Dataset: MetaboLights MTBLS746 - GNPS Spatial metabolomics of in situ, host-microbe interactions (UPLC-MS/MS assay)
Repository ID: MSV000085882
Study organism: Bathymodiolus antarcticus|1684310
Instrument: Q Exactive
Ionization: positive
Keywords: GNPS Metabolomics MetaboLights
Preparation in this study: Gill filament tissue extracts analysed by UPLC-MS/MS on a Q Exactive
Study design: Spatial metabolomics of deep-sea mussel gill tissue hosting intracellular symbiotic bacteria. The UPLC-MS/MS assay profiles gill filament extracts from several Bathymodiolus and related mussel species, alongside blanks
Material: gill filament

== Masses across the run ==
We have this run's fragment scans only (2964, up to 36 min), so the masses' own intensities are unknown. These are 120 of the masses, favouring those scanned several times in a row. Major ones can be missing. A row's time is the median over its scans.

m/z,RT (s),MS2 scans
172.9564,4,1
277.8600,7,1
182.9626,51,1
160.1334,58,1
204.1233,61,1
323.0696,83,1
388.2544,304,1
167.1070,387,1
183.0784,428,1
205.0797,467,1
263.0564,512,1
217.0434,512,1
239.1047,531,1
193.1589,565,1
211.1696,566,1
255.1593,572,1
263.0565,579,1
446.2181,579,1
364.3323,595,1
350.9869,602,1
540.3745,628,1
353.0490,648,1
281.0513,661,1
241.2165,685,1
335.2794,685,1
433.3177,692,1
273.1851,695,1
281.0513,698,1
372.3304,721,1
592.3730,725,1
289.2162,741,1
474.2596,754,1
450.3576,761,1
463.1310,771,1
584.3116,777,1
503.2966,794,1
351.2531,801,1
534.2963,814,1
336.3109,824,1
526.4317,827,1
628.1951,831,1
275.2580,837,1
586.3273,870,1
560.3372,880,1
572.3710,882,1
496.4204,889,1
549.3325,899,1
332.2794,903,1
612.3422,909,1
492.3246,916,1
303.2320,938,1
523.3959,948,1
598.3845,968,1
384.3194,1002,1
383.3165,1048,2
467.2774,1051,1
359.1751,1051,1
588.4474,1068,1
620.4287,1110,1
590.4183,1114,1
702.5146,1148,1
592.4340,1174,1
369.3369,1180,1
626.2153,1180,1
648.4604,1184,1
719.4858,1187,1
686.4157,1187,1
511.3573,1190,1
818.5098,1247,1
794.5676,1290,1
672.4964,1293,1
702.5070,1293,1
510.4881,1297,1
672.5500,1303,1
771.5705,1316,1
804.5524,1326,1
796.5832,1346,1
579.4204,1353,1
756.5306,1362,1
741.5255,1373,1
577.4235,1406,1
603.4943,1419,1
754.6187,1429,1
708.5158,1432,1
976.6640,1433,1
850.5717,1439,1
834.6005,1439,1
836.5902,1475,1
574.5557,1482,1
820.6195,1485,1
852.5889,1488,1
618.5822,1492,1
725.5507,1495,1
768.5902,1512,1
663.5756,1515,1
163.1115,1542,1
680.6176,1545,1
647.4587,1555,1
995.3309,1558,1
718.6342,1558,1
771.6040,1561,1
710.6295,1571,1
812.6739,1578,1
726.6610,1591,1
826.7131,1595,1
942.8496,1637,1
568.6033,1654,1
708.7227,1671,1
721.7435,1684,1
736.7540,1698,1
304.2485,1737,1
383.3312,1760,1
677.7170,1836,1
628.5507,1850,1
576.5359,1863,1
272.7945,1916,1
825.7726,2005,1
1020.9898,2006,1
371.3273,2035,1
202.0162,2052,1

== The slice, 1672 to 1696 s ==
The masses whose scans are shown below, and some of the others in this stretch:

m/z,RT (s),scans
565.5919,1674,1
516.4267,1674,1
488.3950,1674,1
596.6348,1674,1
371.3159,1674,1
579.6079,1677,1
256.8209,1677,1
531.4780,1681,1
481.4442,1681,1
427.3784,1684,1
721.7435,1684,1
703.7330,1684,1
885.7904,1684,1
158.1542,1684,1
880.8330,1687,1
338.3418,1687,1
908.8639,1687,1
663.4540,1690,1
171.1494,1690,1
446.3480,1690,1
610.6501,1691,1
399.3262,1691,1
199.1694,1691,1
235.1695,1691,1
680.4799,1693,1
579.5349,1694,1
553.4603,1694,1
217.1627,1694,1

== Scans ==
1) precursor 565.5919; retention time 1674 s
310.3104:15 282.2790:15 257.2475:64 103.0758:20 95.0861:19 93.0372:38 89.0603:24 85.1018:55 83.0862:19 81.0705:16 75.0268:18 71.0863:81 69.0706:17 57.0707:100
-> Best ion formula, uncertain: C38H77O2+. Another ion of the same compound would help confirm this.
Peaks:
57.0707 C4H9+
69.0706 C5H9+
71.0863 C5H11+
81.0705 C6H9+
83.0862 C6H11+
85.1018 C6H13+
95.0861 C7H11+
103.0758 C5H11O2+
257.2475 C16H33O2+

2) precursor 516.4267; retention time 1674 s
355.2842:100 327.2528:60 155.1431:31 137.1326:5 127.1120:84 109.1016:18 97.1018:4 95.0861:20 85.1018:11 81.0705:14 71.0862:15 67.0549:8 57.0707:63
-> The ion is C29H58NO6+.
Peaks:
57.0707 C4H9+
67.0549 C5H7+
71.0862 C5H11+
81.0705 C6H9+
85.1018 C6H13+
95.0861 C7H11+
97.1018 C7H13+
109.1016 C8H13+
127.1120 C8H15O+
137.1326 C10H17+
155.1431 C10H19O+

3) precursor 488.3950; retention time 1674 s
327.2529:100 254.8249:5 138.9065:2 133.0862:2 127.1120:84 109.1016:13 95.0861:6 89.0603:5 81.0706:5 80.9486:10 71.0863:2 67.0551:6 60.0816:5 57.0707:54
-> Best ion formula, uncertain: C27H54NO6+.
Peaks:
57.0707 C4H9+
67.0551 C5H7+
81.0706 C6H9+
95.0861 C7H11+
109.1016 C8H13+
127.1120 C8H15O+

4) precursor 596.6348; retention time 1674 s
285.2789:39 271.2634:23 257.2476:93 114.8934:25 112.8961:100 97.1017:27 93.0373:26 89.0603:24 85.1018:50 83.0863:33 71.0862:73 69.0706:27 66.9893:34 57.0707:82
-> Likely formula C39H78O2 ([M+NH4]+, ion C39H82NO2+).
Peaks:
57.0707 C4H9+
69.0706 C5H9+
71.0862 C5H11+
83.0863 C6H11+
85.1018 C6H13+
97.1017 C7H13+
257.2476 C16H33O2+
271.2634 C17H35O2+

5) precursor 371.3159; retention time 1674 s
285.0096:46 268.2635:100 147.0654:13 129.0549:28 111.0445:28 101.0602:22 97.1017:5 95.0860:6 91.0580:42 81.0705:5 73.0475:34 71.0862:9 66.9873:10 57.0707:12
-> Likely formula C22H42O4 ([M+H]+, ion C22H43O4+).

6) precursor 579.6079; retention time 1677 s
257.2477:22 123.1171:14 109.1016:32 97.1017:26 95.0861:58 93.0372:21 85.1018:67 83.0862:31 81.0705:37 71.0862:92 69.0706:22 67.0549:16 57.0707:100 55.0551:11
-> Appears at about the same time as scan 4, and together they fit one molecule, C39H78O2, as [M+NH4]+ there and [M+H]+ here. That would make the ion C39H79O2+.
Peaks:
55.0551 C4H7+
57.0707 C4H9+
67.0549 C5H7+
69.0706 C5H9+
71.0862 C5H11+
81.0705 C6H9+
83.0862 C6H11+
85.1018 C6H13+
95.0861 C7H11+
97.1017 C7H13+
109.1016 C8H13+
123.1171 C9H15+
257.2477 C16H33O2+

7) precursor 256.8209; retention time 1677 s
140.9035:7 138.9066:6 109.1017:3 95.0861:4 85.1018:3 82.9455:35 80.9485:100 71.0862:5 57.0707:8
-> Reads as inorganic or metal-containing ion.

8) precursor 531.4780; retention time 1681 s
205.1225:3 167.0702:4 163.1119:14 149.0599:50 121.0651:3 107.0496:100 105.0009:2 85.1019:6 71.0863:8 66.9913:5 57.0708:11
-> [M+H]+ of C35H62O3; probably Irganox 1076, CCCCCCCCCCCCCCCCCCOC(=O)CCc1cc(C(C)(C)C)c(O)c(C(C)(C)C)c1 or a near isomer.
Peaks:
57.0708 C4H9+
71.0863 C5H11+
85.1019 C6H13+
107.0496 C7H7O+
149.0599 C9H9O2+
163.1119 C11H15O+
167.0702 C9H11O3+

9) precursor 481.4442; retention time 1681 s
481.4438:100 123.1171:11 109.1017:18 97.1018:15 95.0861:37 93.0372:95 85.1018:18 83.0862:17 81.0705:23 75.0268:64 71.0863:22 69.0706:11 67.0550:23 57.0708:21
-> Ranked ion formulas (unconfirmed): C31H61OS+, score 0.47. By mass alone: 123.1171 C9H15+, 109.1017 C8H13+, 97.1018 C7H13+, 95.0861 C7H11+, 85.1018 C6H13+, 83.0862 C6H11+, 81.0705 C6H9+, 71.0863 C5H11+, 69.0706 C5H9+, 67.0550 C5H7+.

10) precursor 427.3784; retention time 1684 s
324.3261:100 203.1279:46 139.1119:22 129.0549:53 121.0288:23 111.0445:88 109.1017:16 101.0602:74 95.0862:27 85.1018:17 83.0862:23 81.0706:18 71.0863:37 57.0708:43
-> Likely formula C26H50O4 ([M+H]+, ion C26H51O4+).
Candidates for C26H50O4 [M+H]+, with the chance of each:
6% bis(8-methylnonyl) hexanedioate, CC(C)CCCCCCCOC(=O)CCCCC(=O)OCCCCCCCC(C)C
4% 1-O-hexadecyl 6-O-(2-methylpropyl) hexanedioate, CCCCCCCCCCCCCCCCOC(=O)CCCCC(=O)OCC(C)C
90% other
Peaks:
57.0708 C4H9+
71.0863 C5H11+
81.0706 C6H9+
83.0862 C6H11+
85.1018 C6H13+
95.0862 C7H11+
101.0602 C5H9O2+
109.1017 C8H13+
111.0445 C6H7O2+
129.0549 C6H9O3+
139.1119 C9H15O+
203.1279 C10H19O4+

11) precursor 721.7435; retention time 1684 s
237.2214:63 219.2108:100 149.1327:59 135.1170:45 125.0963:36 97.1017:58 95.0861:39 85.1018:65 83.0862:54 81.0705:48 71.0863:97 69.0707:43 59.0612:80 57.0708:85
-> By mass alone: 149.1327 C11H17+, 135.1170 C10H15+, 125.0963 C8H13O+, 97.1017 C7H13+, 95.0861 C7H11+, 85.1018 C6H13+, 83.0862 C6H11+, 81.0705 C6H9+, 71.0863 C5H11+, 69.0707 C5H9+.

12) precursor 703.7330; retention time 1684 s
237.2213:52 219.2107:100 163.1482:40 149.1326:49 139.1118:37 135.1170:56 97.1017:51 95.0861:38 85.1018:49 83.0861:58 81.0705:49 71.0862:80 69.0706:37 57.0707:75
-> By mass alone: 163.1482 C12H19+, 149.1326 C11H17+, 139.1118 C9H15O+, 135.1170 C10H15+, 97.1017 C7H13+, 95.0861 C7H11+, 85.1018 C6H13+, 83.0861 C6H11+, 81.0705 C6H9+, 71.0862 C5H11+, 69.0706 C5H9+.

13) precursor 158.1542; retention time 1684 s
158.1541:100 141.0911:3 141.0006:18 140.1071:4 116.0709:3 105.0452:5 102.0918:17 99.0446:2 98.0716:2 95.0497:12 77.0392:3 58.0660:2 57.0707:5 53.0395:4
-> Likely formula C9H19NO ([M+H]+, ion C9H20NO+).

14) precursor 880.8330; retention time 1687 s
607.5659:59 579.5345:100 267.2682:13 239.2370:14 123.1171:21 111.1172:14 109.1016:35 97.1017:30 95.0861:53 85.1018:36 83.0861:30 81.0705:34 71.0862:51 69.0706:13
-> [M+NH4]+ of TG 52:0, C55H106O6 (rule-based lipid annotation).
Peaks:
69.0706 C5H9+
71.0862 C5H11+
81.0705 C6H9+
83.0861 C6H11+
85.1018 C6H13+
95.0861 C7H11+
97.1017 C7H13+
109.1016 C8H13+
111.1172 C8H15+
123.1171 C9H15+
239.2370 C16H31O+

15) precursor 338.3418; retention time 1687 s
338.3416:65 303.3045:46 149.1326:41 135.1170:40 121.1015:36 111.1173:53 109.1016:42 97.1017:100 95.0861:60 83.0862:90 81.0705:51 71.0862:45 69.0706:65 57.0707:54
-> Likely formula C22H43NO ([M+H]+, ion C22H44NO+). Class: Fatty Acyls.
Peaks:
57.0707 C4H9+
69.0706 C5H9+
71.0862 C5H11+
81.0705 C6H9+
83.0862 C6H11+
95.0861 C7H11+
97.1017 C7H13+
109.1016 C8H13+
111.1173 C8H15+
121.1015 C9H13+
135.1170 C10H15+
149.1326 C11H17+
338.3416 precursor

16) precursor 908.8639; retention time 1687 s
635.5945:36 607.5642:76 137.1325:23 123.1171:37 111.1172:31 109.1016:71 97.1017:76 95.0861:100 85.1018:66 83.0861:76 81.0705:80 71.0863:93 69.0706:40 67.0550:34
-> Level 3: TG 54:0 | C57H110O6 | [M+NH4]+.
Peaks:
67.0550 C5H7+
69.0706 C5H9+
71.0863 C5H11+
81.0705 C6H9+
83.0861 C6H11+
85.1018 C6H13+
95.0861 C7H11+
97.1017 C7H13+
109.1016 C8H13+
111.1172 C8H15+
123.1171 C9H15+
137.1325 C10H17+

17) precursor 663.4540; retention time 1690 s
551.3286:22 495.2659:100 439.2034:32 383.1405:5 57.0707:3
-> Likely Tris(2,4-di-tert-butylphenyl)phosphate, CC(C)(C)c1ccc(OP(=O)(Oc2ccc(C(C)(C)C)cc2C(C)(C)C)Oc2ccc(C(C)(C)C)cc2C(C)(C)C)c(C(C)(C)C)c1 (C42H63O4P, [M+H]+).

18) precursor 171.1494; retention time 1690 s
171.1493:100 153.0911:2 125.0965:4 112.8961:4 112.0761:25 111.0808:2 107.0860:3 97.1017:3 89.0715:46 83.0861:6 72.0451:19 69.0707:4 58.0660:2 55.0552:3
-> Likely formula C9H18N2O ([M+H]+, ion C9H19N2O+).
Candidates for C9H18N2O [M+H]+, with the chance of each:
39% 3-Cyclohexyl-1,1-dimethylurea, CN(C)C(=O)NC1CCCCC1
61% other
Peaks:
55.0552 C4H7+
69.0707 C5H9+
72.0451 C3H6NO+ (loss of C6H13N)
83.0861 C6H11+ (loss of C3H8N2O)
89.0715 C3H9N2O+ (loss of C6H10)
97.1017 C7H13+ (loss of C2H6N2O)
107.0860 C8H11+
112.0761 C6H10NO+ (loss of C3H9N)
125.0965 C8H13O+ (loss of CH6N2)
171.1493 precursor

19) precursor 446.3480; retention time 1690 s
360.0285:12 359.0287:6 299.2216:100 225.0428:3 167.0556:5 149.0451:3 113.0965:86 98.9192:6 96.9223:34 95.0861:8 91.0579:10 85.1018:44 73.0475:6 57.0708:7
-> Tentatively Triheptanoin, CCCCCCC(=O)OCC(COC(=O)CCCCCC)OC(=O)CCCCCC (C24H44O6, [M+NH4]+).

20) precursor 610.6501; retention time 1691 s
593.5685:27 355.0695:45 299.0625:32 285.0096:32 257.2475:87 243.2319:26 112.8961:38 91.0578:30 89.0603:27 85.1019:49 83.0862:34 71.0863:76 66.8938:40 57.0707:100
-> Likely formula C40H80O2 ([M+NH4]+, ion C40H84NO2+).

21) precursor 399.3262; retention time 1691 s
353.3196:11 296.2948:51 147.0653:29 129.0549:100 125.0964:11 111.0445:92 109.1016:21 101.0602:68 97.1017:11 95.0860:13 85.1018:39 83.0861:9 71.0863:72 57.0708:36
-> By mass alone: 129.0549 C6H9O3+, 125.0964 C8H13O+, 111.0445 C6H7O2+, 109.1016 C8H13+, 101.0602 C5H9O2+, 97.1017 C7H13+, 95.0860 C7H11+, 85.1018 C6H13+, 83.0861 C6H11+, 71.0863 C5H11+.

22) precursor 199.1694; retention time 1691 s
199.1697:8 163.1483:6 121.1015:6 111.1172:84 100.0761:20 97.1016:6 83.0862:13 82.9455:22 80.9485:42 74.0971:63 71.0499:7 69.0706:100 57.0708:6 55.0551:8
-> The ion is C12H23O2+.
Candidates, with the chance of each:
12% CC(C)C(=O)OCC(C)(C)C(O)C(C)C as [M+H-H2O]+
3% [(E)-6-methylhept-4-enyl] 2-methylpropanoate, CC(C)C=CCCCOC(=O)C(C)C as [M+H]+
85% other
Peaks:
55.0551 C4H7+
57.0708 C4H9+
69.0706 C5H9+
71.0499 C4H7O+
83.0862 C6H11+
97.1016 C7H13+
111.1172 C8H15+ (loss of C4H8O2)
121.1015 C9H13+
163.1483 C12H19+ (loss of 2 H2O)
199.1697 precursor

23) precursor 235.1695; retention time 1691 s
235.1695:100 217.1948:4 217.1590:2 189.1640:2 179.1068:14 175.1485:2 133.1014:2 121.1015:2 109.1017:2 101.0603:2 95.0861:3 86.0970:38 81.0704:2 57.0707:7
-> Losses from the precursor: C4H8 to 179.1068. By mass alone: 101.0603 C5H9O2+, 95.0861 C7H11+, 86.0970 C5H12N+.

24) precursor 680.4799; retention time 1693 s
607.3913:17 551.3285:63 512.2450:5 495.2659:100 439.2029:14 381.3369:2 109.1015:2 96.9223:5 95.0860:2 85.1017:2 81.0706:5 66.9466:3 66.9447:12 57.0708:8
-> Best ion formula, uncertain: C42H67NO4P+. Another ion of the same compound would help confirm this.

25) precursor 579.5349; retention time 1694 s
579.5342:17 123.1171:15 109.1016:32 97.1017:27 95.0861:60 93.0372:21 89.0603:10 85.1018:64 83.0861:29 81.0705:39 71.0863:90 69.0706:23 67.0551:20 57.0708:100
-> Likely formula C37H72O5 ([M+H-H2O]+, ion C37H71O4+). Class: Glycerolipids.
Peaks:
57.0708 C4H9+
67.0551 C5H7+
69.0706 C5H9+
71.0863 C5H11+
81.0705 C6H9+
83.0861 C6H11+
85.1018 C6H13+
95.0861 C7H11+
97.1017 C7H13+
109.1016 C8H13+
123.1171 C9H15+
579.5342 precursor

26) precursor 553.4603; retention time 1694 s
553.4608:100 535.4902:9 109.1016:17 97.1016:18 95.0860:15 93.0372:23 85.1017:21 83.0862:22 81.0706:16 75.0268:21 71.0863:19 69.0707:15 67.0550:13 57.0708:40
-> [M+Na]+ of C35H62O3; a weak lead is Irganox 1076, CCCCCCCCCCCCCCCCCCOC(=O)CCc1cc(C(C)(C)C)c(O)c(C(C)(C)C)c1 or something close to it. Another ion of the same compound would help confirm this.
Peaks:
57.0708 C4H9+
67.0550 C5H7+
69.0707 C5H9+
71.0863 C5H11+
81.0706 C6H9+
83.0862 C6H11+
85.1017 C6H13+
95.0860 C7H11+
97.1016 C7H13+
109.1016 C8H13+
553.4608 precursor

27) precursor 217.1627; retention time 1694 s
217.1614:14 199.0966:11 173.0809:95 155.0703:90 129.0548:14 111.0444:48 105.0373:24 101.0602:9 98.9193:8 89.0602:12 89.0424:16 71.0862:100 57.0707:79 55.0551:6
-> By mass alone: 71.0862 C5H11+.

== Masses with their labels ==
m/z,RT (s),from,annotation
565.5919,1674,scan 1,tentatively C38H77O2+
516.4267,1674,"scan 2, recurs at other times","C29H58NO6+ (perhaps background, or a peak's tail)"
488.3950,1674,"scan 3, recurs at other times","tentatively C27H54NO6+ (perhaps background, or a peak's tail)"
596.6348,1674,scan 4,probably C39H78O2 [M+NH4]+
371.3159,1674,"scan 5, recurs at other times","probably C22H42O4 [M+H]+ (perhaps background, or a peak's tail)"
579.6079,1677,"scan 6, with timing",probably [M+H]+ of the molecule that gives 596.6348 (C39H78O2)
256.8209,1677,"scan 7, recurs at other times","probably an inorganic or metal-containing ion (perhaps background, or a peak's tail)"
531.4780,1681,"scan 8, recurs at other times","likely Irganox 1076 or an isomer, C35H62O3 [M+H]+, usually a lab contaminant (perhaps background, or a peak's tail)"
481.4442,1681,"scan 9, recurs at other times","unlabelled (perhaps background, or a peak's tail)"
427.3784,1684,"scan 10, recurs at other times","probably C26H50O4 [M+H]+ (perhaps background, or a peak's tail)"
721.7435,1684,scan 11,unlabelled
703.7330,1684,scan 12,unlabelled
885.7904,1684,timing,probably [M+Na]+ of the molecule that gives 880.8330 (TG 52:0)
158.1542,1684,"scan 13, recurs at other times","probably C9H19NO [M+H]+ (perhaps background, or a peak's tail)"
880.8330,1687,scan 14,"TG 52:0, C55H106O6 [M+NH4]+"
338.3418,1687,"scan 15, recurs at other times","probably C22H43NO [M+H]+ (perhaps background, or a peak's tail)"
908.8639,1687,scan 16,"TG 54:0, C57H110O6 [M+NH4]+"
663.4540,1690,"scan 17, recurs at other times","likely Tris(2,4-di-tert-butylphenyl)phosphate, C42H63O4P [M+H]+, usually a lab contaminant (perhaps background, or a peak's tail)"
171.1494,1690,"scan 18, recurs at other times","probably C9H18N2O [M+H]+ (perhaps background, or a peak's tail)"
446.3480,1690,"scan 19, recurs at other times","tentatively Triheptanoin, C24H44O6 [M+NH4]+, often an added standard (perhaps background, or a peak's tail)"
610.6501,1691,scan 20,probably C40H80O2 [M+NH4]+
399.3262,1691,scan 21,unlabelled
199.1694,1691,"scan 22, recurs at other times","C12H23O2+ (perhaps background, or a peak's tail)"
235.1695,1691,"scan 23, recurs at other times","unlabelled (perhaps background, or a peak's tail)"
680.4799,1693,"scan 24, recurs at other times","tentatively C42H67NO4P+ (perhaps background, or a peak's tail)"
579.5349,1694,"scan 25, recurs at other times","probably C37H72O5 [M+H-H2O]+ (perhaps background, or a peak's tail)"
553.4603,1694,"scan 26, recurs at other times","tentatively Irganox 1076 or an isomer, C35H62O3 [M+Na]+, usually a lab contaminant (perhaps background, or a peak's tail)"
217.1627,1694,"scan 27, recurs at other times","unlabelled (perhaps background, or a peak's tail)"

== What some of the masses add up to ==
- At 1674 s, 2 masses probably come from one molecule, C39H78O2: 596.6348 [M+NH4]+ and 579.6079 [M+H]+.
- At 1687 s, 2 masses probably come from one molecule, TG 52:0 (C55H106O6): 880.8330 [M+NH4]+ and 885.7904 [M+Na]+.